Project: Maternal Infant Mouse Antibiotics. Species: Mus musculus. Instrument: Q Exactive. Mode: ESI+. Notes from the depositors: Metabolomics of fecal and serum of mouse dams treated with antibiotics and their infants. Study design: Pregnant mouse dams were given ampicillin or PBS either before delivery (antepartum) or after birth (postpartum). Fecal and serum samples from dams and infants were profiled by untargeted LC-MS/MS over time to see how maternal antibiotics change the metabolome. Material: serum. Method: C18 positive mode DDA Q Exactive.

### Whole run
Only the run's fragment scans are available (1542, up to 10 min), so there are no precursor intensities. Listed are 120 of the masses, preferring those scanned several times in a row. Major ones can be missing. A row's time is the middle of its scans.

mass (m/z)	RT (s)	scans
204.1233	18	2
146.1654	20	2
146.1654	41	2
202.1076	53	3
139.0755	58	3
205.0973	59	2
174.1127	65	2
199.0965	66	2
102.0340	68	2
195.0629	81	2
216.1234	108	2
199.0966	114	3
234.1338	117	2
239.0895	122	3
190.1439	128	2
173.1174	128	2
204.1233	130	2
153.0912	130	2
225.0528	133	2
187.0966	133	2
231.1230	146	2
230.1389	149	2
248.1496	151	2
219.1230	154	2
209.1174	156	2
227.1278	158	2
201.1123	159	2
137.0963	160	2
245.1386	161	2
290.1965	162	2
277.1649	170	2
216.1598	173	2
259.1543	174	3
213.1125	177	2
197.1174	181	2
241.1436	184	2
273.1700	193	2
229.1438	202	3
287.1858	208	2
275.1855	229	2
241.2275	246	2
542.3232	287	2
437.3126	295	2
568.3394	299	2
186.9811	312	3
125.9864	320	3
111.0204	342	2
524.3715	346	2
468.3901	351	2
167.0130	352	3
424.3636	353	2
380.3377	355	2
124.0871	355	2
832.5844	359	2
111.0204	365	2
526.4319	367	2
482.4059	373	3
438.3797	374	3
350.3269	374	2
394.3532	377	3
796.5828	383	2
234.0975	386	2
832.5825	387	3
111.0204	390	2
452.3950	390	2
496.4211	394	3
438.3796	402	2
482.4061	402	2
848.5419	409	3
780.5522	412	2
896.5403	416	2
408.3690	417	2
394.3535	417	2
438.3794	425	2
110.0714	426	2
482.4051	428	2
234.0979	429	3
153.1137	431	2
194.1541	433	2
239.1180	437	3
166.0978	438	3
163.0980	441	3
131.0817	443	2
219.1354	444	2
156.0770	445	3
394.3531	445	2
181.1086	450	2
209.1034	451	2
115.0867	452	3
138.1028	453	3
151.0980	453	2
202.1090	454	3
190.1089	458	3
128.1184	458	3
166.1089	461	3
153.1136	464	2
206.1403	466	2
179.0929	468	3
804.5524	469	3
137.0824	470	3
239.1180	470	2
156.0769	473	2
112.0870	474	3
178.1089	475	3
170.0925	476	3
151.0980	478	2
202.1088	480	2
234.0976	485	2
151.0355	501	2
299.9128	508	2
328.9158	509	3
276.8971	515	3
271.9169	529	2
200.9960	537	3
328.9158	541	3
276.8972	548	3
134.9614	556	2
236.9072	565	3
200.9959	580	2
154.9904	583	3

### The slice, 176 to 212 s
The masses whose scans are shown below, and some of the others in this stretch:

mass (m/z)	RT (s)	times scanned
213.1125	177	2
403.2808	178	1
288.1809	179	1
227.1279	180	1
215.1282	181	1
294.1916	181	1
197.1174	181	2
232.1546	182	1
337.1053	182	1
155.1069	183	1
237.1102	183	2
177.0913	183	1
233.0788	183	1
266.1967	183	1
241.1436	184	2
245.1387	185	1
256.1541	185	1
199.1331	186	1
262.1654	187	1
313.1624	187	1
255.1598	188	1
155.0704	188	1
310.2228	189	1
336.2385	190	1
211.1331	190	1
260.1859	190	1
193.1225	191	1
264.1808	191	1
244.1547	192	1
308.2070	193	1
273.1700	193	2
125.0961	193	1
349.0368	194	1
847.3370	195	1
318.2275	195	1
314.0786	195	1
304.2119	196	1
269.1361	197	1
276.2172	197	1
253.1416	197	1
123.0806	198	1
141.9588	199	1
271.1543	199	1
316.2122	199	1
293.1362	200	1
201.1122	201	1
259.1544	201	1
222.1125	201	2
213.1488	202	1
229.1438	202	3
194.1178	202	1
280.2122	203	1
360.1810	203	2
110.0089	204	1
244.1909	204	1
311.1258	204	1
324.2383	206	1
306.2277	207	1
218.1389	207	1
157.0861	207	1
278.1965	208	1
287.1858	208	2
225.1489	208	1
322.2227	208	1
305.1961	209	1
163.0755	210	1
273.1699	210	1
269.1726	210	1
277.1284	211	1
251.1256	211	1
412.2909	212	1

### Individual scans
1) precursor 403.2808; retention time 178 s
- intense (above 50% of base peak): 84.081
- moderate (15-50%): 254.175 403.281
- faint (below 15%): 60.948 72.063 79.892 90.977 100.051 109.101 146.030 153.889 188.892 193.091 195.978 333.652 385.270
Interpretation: Best ion formula, uncertain: C20H39N2O6+. Another ion of the same compound would help confirm this.
Peak assignments: 84.081 C5H10N+ | 109.101 C8H13+ | 254.175 C14H24NO3+ | 385.270 C20H37N2O5+ (loss of H2O) | 403.281 precursor

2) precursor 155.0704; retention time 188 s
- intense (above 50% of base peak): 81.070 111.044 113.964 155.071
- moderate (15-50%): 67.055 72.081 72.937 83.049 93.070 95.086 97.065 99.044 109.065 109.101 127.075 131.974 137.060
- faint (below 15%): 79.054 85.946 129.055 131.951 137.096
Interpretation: Neutral losses: H2O to 137.060, CO to 127.075, CH2O2 to 109.065, C2H2O3 to 81.070. Small ions: 137.060 C8H9O2+, 129.055 C6H9O3+, 127.075 C7H11O2+, 111.044 C6H7O2+, 109.065 C7H9O+, 99.044 C5H7O2+, 97.065 C6H9O+, 95.086 C7H11+, 93.070 C7H9+, 83.049 C5H7O+, 81.070 C6H9+, 79.054 C6H7+, 67.055 C5H7+.

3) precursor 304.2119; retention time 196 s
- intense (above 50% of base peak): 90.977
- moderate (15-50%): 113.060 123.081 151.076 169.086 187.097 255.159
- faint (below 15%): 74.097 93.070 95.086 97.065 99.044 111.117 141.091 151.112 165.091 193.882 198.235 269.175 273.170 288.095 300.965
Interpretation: Ion C15H30NO5+, likely [M+NH4]+ of C15H26O5; structure open. This scan alone may not settle the call.
Peak assignments: 93.070 C7H9+ | 95.086 C7H11+ | 97.065 C6H9O+ | 99.044 C5H7O2+ | 111.117 C8H15+ | 113.060 C6H9O2+ | 123.081 C8H11O+ | 141.091 C8H13O2+ | 151.076 C9H11O2+ | 151.112 C10H15O+ | 165.091 C10H13O2+ | 187.097 C9H15O4+ | 255.159 C14H23O4+ | 269.175 C15H25O4+ (loss of H2O + NH3) | 273.170 C14H25O5+ (loss of CH5N)

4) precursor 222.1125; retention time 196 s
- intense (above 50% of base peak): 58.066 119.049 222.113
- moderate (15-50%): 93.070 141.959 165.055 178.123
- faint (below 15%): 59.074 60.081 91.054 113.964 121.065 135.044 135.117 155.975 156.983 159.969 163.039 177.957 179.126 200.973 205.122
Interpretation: The ion is C12H16NO3+.
Peak assignments: 58.066 C3H8N+ | 60.081 C3H10N+ | 91.054 C7H7+ | 93.070 C7H9+ | 119.049 C8H7O+ | 121.065 C8H9O+ | 135.044 C8H7O2+ (loss of C4H9NO) | 135.117 C10H15+ (loss of C2HNO3) | 163.039 C9H7O3+ (loss of C3H9N) | 165.055 C9H9O3+ (loss of C3H7N) | 178.123 C11H16NO+ (loss of CO2) | 222.113 precursor

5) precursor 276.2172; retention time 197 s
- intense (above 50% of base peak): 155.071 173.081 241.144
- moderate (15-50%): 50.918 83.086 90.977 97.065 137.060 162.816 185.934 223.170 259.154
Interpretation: The ion is C14H30NO4+. Another ion of the same compound would help confirm this. Much of the strong signal is not assigned to this ion.

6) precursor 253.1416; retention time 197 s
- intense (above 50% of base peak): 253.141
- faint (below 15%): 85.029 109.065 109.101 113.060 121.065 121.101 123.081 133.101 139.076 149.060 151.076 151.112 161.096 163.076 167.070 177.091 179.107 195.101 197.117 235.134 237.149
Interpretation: Best ion formula, uncertain: C12H22NaO4+. The call may need more than this one scan.
Peak assignments: 85.029 C4H5O2+ | 109.065 C7H9O+ | 109.101 C8H13+ | 113.060 C6H9O2+ | 121.065 C8H9O+ | 121.101 C9H13+ | 123.081 C8H11O+ | 133.101 C10H13+ | 139.076 C8H11O2+ | 151.076 C9H11O2+ | 151.112 C10H15O+ | 161.096 C11H13O+ | 179.107 C11H15O2+ | 197.117 C11H17O3+ | 253.141 precursor

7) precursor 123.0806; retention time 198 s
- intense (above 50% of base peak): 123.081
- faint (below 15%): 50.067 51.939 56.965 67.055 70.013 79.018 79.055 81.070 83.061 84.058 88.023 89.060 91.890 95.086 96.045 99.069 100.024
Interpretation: Ion C8H11O+, likely [M+H]+ of C8H10O; structure open.
Peak assignments: 67.055 C5H7+ (loss of C3H4O) | 79.018 C5H3O+ (loss of C3H8) | 79.055 C6H7+ (loss of C2H4O) | 81.070 C6H9+ (loss of C2H2O) | 95.086 C7H11+ (loss of CO) | 123.081 precursor

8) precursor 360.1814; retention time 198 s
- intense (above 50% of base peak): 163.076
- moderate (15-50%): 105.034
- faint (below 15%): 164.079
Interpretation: Tentatively Di(propylene glycol) dibenzoate, CC(COCC(C)OC(=O)c1ccccc1)OC(=O)c1ccccc1 (C20H22O5, [M+NH4]+).
Peak assignments: 105.034 C7H5O+ | 163.076 C10H11O2+
Candidates for C20H22O5 [M+NH4]+, with the chance of each: Di(propylene glycol) dibenzoate, CC(COCC(C)OC(=O)c1ccccc1)OC(=O)c1ccccc1 (0.62) | 2-(2-benzoyloxypropoxy)propyl benzoate, CC(COC(=O)c1ccccc1)OCC(C)OC(=O)c1ccccc1 (0.14) | 2-(1-benzoyloxypropan-2-yloxy)propyl benzoate, CC(COC(=O)c1ccccc1)OC(C)COC(=O)c1ccccc1 (0.06) | 3-(3-benzoyloxypropoxy)propyl benzoate, O=C(OCCCOCCCOC(=O)c1ccccc1)c1ccccc1 (0.04) | something else (0.14)

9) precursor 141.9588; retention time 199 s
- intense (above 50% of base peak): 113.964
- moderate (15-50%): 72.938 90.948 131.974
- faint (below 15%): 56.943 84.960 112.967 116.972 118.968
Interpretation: Reads as inorganic or metal-containing ion.

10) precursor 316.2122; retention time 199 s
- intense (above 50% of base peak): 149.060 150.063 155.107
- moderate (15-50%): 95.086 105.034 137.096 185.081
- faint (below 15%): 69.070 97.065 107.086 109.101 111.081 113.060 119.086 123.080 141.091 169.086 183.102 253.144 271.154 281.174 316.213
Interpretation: Best ion formula, uncertain: C16H30NO5+.
Peak assignments: 69.070 C5H9+ | 95.086 C7H11+ | 97.065 C6H9O+ | 105.034 C7H5O+ | 107.086 C8H11+ | 109.101 C8H13+ | 111.081 C7H11O+ | 113.060 C6H9O2+ | 119.086 C9H11+ | 123.080 C8H11O+ | 137.096 C9H13O+ | 141.091 C8H13O2+ | 149.060 C9H9O2+ | 155.107 C9H15O2+ | 169.086 C9H13O3+ | 183.102 C10H15O3+ | 185.081 C9H13O4+ | 253.144 C14H21O4+ | 271.154 C14H23O5+ (loss of C2H7N) | 281.174 C16H25O4+ (loss of H2O + NH3) | 316.213 precursor

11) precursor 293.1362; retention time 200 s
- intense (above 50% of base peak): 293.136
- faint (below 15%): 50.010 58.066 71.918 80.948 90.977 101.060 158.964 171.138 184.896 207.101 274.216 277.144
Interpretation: The ion is C14H22NaO5+. Another ion of the same compound would help confirm this.

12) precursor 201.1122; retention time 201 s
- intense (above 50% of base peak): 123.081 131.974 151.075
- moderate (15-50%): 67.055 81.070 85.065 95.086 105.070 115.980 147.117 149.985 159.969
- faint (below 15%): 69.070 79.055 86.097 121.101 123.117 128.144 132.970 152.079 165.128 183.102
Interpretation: Neutral losses: C5H8O4 to 69.070. Small ions: 147.117 C11H15+, 123.117 C9H15+, 123.081 C8H11O+, 121.101 C9H13+, 95.086 C7H11+, 85.065 C5H9O+, 81.070 C6H9+, 79.055 C6H7+, 69.070 C5H9+, 67.055 C5H7+.

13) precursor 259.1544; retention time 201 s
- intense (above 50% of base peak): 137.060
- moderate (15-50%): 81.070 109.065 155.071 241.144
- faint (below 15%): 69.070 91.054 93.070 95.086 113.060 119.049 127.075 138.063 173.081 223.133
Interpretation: Ion C13H23O5+, likely [M+H]+ of C13H22O5; structure open.
Peak assignments: 69.070 C5H9+ | 81.070 C6H9+ | 93.070 C7H9+ | 109.065 C7H9O+ | 113.060 C6H9O2+ | 127.075 C7H11O2+ | 137.060 C8H9O2+ | 155.071 C8H11O3+ | 173.081 C8H13O4+ (loss of C5H10O) | 223.133 C13H19O3+ (loss of 2 H2O) | 241.144 C13H21O4+ (loss of H2O)

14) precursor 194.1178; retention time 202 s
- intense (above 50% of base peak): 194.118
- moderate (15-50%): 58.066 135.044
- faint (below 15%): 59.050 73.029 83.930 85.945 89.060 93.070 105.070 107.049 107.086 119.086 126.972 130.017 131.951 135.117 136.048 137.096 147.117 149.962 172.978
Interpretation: Best ion formula, uncertain: C11H16NO2+.
Peak assignments: 58.066 C3H8N+ | 59.050 C3H7O+ | 73.029 C3H5O2+ | 93.070 C7H9+ | 105.070 C8H9+ (loss of C3H7NO2) | 107.049 C7H7O+ (loss of C4H9NO) | 107.086 C8H11+ (loss of C3H5NO2) | 119.086 C9H11+ (loss of C2H5NO2) | 135.044 C8H7O2+ (loss of C3H9N) | 135.117 C10H15+ (loss of CHNO2) | 137.096 C9H13O+ (loss of C2H3NO) | 194.118 precursor
Candidates for C11H16NO2 [M]+, with the chance of each: (3-carboxyphenyl)methyl-trimethylazanium, C[N+](C)(C)Cc1cccc(C(=O)O)c1 (0.35) | (4-carboxyphenyl)methyl-trimethylazanium, C[N+](C)(C)Cc1ccc(C(=O)O)cc1 (0.05) | something else (0.60)

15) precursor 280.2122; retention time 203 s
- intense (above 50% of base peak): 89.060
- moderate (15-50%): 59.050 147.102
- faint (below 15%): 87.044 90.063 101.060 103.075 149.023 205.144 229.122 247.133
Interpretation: Best ion formula, uncertain: C13H30NO5+.
Peak assignments: 59.050 C3H7O+ | 87.044 C4H7O2+ | 89.060 C4H9O2+ | 101.060 C5H9O2+ | 103.075 C5H11O2+ | 147.102 C7H15O3+ | 205.144 C10H21O4+ (loss of C3H9NO)

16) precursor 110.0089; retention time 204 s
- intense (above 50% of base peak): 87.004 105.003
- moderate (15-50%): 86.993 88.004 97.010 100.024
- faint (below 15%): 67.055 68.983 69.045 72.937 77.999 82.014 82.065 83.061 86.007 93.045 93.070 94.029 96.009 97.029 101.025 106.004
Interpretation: Likely magnesium adduct ion: MgC3H4NO2+.

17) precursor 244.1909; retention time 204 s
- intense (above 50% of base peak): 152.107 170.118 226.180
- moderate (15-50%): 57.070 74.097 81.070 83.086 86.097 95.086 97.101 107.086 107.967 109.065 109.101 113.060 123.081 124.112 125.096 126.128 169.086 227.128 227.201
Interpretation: Ion C13H26NO3+, likely [M+H]+ of C13H25NO3; structure open.
Peak assignments: 57.070 C4H9+ | 74.097 C4H12N+ | 81.070 C6H9+ | 83.086 C6H11+ | 86.097 C5H12N+ | 95.086 C7H11+ | 97.101 C7H13+ | 107.086 C8H11+ | 109.065 C7H9O+ | 109.101 C8H13+ | 113.060 C6H9O2+ | 123.081 C8H11O+ | 124.112 C8H14N+ | 125.096 C8H13O+ | 126.128 C8H16N+ | 170.118 C9H16NO2+ (loss of C4H10O) | 226.180 C13H24NO2+ (loss of H2O)

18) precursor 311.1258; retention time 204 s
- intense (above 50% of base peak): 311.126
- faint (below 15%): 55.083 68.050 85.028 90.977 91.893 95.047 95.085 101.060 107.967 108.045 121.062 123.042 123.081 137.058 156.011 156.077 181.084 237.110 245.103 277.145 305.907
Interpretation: Best ion formula, uncertain: C14H24KO5+. Another ion of the same compound would help confirm this.

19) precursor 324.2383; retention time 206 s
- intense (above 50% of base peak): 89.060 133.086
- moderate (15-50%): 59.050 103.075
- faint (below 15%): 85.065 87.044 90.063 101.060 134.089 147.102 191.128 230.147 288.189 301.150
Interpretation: Ion C15H34NO6+, likely [M+NH4]+ of C15H30O6; structure open.
Peak assignments: 59.050 C3H7O+ | 87.044 C4H7O2+ | 89.060 C4H9O2+ | 101.060 C5H9O2+ | 103.075 C5H11O2+ | 133.086 C6H13O3+ | 147.102 C7H15O3+ | 191.128 C9H19O4+

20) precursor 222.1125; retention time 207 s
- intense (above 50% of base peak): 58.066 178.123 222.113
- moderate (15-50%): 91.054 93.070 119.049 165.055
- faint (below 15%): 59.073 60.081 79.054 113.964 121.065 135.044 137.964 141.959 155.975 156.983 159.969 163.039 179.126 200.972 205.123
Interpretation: The ion is C12H16NO3+.
Peak assignments: 58.066 C3H8N+ | 60.081 C3H10N+ | 79.054 C6H7+ | 91.054 C7H7+ | 93.070 C7H9+ | 119.049 C8H7O+ | 121.065 C8H9O+ | 135.044 C8H7O2+ (loss of C4H9NO) | 163.039 C9H7O3+ (loss of C3H9N) | 165.055 C9H9O3+ (loss of C3H7N) | 178.123 C11H16NO+ (loss of CO2) | 222.113 precursor

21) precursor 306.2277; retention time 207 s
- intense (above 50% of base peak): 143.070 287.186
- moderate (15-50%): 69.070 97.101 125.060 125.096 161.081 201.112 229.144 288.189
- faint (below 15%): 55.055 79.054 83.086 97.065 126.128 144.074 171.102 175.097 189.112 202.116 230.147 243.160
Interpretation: The ion is C15H32NO5+. Another ion of the same compound would help confirm this.
Peak assignments: 55.055 C4H7+ | 69.070 C5H9+ | 79.054 C6H7+ | 83.086 C6H11+ | 97.065 C6H9O+ | 97.101 C7H13+ | 125.060 C7H9O2+ | 125.096 C8H13O+ | 126.128 C8H16N+ | 143.070 C7H11O3+ | 161.081 C7H13O4+ | 175.097 C8H15O4+ | 189.112 C9H17O4+ | 229.144 C12H21O4+ | 243.160 C13H23O4+

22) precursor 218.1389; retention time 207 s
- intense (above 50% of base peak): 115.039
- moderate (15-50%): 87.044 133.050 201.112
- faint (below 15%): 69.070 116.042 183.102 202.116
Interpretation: The ion is C10H20NO4+.
Peak assignments: 69.070 C5H9+ | 87.044 C4H7O2+ | 115.039 C5H7O3+ | 133.050 C5H9O4+ (loss of C5H11N) | 183.102 C10H15O3+ (loss of H2O + NH3) | 201.112 C10H17O4+ (loss of NH3)

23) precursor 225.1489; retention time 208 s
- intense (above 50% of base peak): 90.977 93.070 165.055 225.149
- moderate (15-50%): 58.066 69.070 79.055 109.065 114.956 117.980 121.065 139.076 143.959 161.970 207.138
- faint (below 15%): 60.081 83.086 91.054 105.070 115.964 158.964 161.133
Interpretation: Ion C13H21O3+, likely [M+H]+ of C13H20O3; structure open.

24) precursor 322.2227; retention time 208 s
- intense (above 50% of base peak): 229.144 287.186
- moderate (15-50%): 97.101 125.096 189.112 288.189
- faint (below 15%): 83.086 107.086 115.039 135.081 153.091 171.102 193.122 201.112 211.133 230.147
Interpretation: [M+NH4]+ of C15H28O6; a weak lead is bis(3-hydroxypropyl) nonanedioate, O=C(CCCCCCCC(=O)OCCCO)OCCCO or something close to it.
Peak assignments: 83.086 C6H11+ | 97.101 C7H13+ | 107.086 C8H11+ | 115.039 C5H7O3+ | 125.096 C8H13O+ | 153.091 C9H13O2+ | 171.102 C9H15O3+ | 189.112 C9H17O4+ | 193.122 C12H17O2+ | 211.133 C12H19O3+ | 229.144 C12H21O4+ | 287.186 C15H27O5+ (loss of H2O + NH3)
Candidates for C15H28O6 [M+NH4]+, with the chance of each: bis(3-hydroxypropyl) nonanedioate, O=C(CCCCCCCC(=O)OCCCO)OCCCO (0.41) | bis(2-hydroxypropyl) nonanedioate, CC(O)COC(=O)CCCCCCCC(=O)OCC(C)O (0.11) | something else (0.48)

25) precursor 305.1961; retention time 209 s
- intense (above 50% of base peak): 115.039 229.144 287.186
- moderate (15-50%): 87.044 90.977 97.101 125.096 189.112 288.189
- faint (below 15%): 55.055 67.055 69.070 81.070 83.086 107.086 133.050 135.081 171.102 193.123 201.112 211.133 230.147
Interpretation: Elutes with scan 24, and together they fit one molecule, C15H28O6, as [M+NH4]+ there and [M+H]+ here. So this ion is probably C15H29O6+.
Peak assignments: 55.055 C4H7+ | 67.055 C5H7+ | 69.070 C5H9+ | 81.070 C6H9+ | 83.086 C6H11+ | 87.044 C4H7O2+ | 97.101 C7H13+ | 107.086 C8H11+ | 115.039 C5H7O3+ | 125.096 C8H13O+ | 133.050 C5H9O4+ | 135.081 C9H11O+ | 171.102 C9H15O3+ | 189.112 C9H17O4+ | 193.123 C12H17O2+ | 201.112 C10H17O4+ | 211.133 C12H19O3+ | 229.144 C12H21O4+ (loss of C3H8O2) | 287.186 C15H27O5+ (loss of H2O)
Candidates for C15H28O6 [M+H]+, with the chance of each: bis(3-hydroxy-2,2-dimethylpropyl) pentanedioate, CC(C)(CO)COC(=O)CCCC(=O)OCC(C)(C)CO (0.16) | O=C(CCCC(=O)OCCCCCO)OCCCCCO (in silico) (0.05) | something else (0.79)

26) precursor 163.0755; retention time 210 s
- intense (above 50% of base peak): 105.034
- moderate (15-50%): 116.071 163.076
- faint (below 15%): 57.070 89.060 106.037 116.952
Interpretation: The ion is C10H11O2+. May be an in-source fragment.
Peak assignments: 105.034 C7H5O+ (loss of C3H6O) | 163.076 precursor

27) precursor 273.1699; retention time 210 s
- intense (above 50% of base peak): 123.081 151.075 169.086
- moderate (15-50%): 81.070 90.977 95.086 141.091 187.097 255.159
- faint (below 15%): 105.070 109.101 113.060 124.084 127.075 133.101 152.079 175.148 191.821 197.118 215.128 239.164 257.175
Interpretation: The ion is C14H25O5+.
Peak assignments: 81.070 C6H9+ | 95.086 C7H11+ | 105.070 C8H9+ | 109.101 C8H13+ | 113.060 C6H9O2+ | 123.081 C8H11O+ | 127.075 C7H11O2+ | 133.101 C10H13+ | 141.091 C8H13O2+ | 169.086 C9H13O3+ | 175.148 C13H19+ | 187.097 C9H15O4+ (loss of C5H10O) | 197.118 C11H17O3+ (loss of C3H8O2) | 215.128 C11H19O4+ (loss of C3H6O) | 255.159 C14H23O4+ (loss of H2O)

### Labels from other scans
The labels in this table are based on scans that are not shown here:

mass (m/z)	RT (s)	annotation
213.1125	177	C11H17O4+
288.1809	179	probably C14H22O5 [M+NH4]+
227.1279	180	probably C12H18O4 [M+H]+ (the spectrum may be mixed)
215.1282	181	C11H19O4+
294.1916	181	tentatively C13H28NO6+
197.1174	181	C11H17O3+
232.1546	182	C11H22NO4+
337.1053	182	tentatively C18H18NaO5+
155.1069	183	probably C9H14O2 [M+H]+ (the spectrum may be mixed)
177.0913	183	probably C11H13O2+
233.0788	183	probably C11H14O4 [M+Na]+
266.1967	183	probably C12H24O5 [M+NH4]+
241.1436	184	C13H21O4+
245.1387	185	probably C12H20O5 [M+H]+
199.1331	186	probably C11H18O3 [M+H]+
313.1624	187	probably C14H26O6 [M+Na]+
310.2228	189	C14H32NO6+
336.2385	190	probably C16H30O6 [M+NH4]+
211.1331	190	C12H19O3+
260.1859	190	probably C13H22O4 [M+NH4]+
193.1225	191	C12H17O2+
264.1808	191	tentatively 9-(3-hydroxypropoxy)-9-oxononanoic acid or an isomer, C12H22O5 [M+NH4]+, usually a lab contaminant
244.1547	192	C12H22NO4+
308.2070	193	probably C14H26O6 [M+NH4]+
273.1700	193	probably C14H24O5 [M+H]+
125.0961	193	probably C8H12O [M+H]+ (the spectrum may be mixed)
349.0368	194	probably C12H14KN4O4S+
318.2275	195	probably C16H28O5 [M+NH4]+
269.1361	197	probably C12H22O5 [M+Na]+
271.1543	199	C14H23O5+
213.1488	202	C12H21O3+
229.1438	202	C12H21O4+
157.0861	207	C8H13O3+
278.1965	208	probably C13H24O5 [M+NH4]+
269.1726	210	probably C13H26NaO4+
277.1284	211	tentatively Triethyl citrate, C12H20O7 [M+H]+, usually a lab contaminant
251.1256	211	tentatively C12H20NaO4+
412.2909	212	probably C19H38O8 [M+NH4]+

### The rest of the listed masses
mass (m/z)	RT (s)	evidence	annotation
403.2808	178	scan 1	tentatively C20H39N2O6+
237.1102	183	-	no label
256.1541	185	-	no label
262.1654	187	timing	probably [M+NH4]+ of the molecule that gives 245.1387 (C12H20O5)
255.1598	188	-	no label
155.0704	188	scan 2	no label
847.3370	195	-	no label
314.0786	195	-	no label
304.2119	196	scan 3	probably C15H26O5 [M+NH4]+
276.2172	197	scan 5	probably C14H30NO4+ (the spectrum may be mixed)
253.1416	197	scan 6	tentatively C12H22NaO4+
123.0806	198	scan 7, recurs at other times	probably C8H10O [M+H]+ (perhaps background, or a peak's tail)
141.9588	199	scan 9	probably an inorganic or metal-containing ion
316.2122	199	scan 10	tentatively C16H30NO5+
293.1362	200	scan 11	probably C14H22NaO5+
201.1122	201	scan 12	no label
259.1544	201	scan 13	probably C13H22O5 [M+H]+
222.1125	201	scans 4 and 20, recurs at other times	C12H16NO3+ (perhaps background, or a peak's tail)
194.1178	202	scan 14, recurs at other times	tentatively C11H16NO2+ (perhaps background, or a peak's tail)
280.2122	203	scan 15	tentatively C13H30NO5+
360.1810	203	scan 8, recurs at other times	tentatively Di(propylene glycol) dibenzoate, C20H22O5 [M+NH4]+, usually a lab contaminant (perhaps background, or a peak's tail)
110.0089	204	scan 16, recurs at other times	probably a magnesium adduct ion (perhaps background, or a peak's tail)
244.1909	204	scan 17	probably C13H25NO3 [M+H]+
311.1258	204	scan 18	tentatively C14H24KO5+
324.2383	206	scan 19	probably C15H30O6 [M+NH4]+
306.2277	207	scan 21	probably C15H32NO5+
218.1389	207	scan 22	C10H20NO4+
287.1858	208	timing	probably [M+H-H2O]+ of the molecule that gives 322.2227 (tentatively bis(3-hydroxypropyl) nonanedioate or an isomer), usually a lab contaminant
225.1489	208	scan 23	probably C13H20O3 [M+H]+
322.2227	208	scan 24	tentatively bis(3-hydroxypropyl) nonanedioate or an isomer, C15H28O6 [M+NH4]+, usually a lab contaminant
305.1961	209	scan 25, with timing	probably [M+H]+ of the molecule that gives 322.2227 (tentatively bis(3-hydroxypropyl) nonanedioate or an isomer), usually a lab contaminant
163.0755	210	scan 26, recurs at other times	C10H11O2+ (perhaps background, or a peak's tail)
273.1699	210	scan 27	C14H25O5+

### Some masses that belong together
- At 185 s, 2 masses probably come from one molecule, C12H20O5: 245.1387 [M+H]+ and 262.1654 [M+NH4]+.
- At 208 s, 3 masses probably come from one molecule, tentatively bis(3-hydroxypropyl) nonanedioate or an isomer (C15H28O6), usually a lab contaminant: 322.2227 [M+NH4]+, 305.1961 [M+H]+ and 287.1858 [M+H-H2O]+.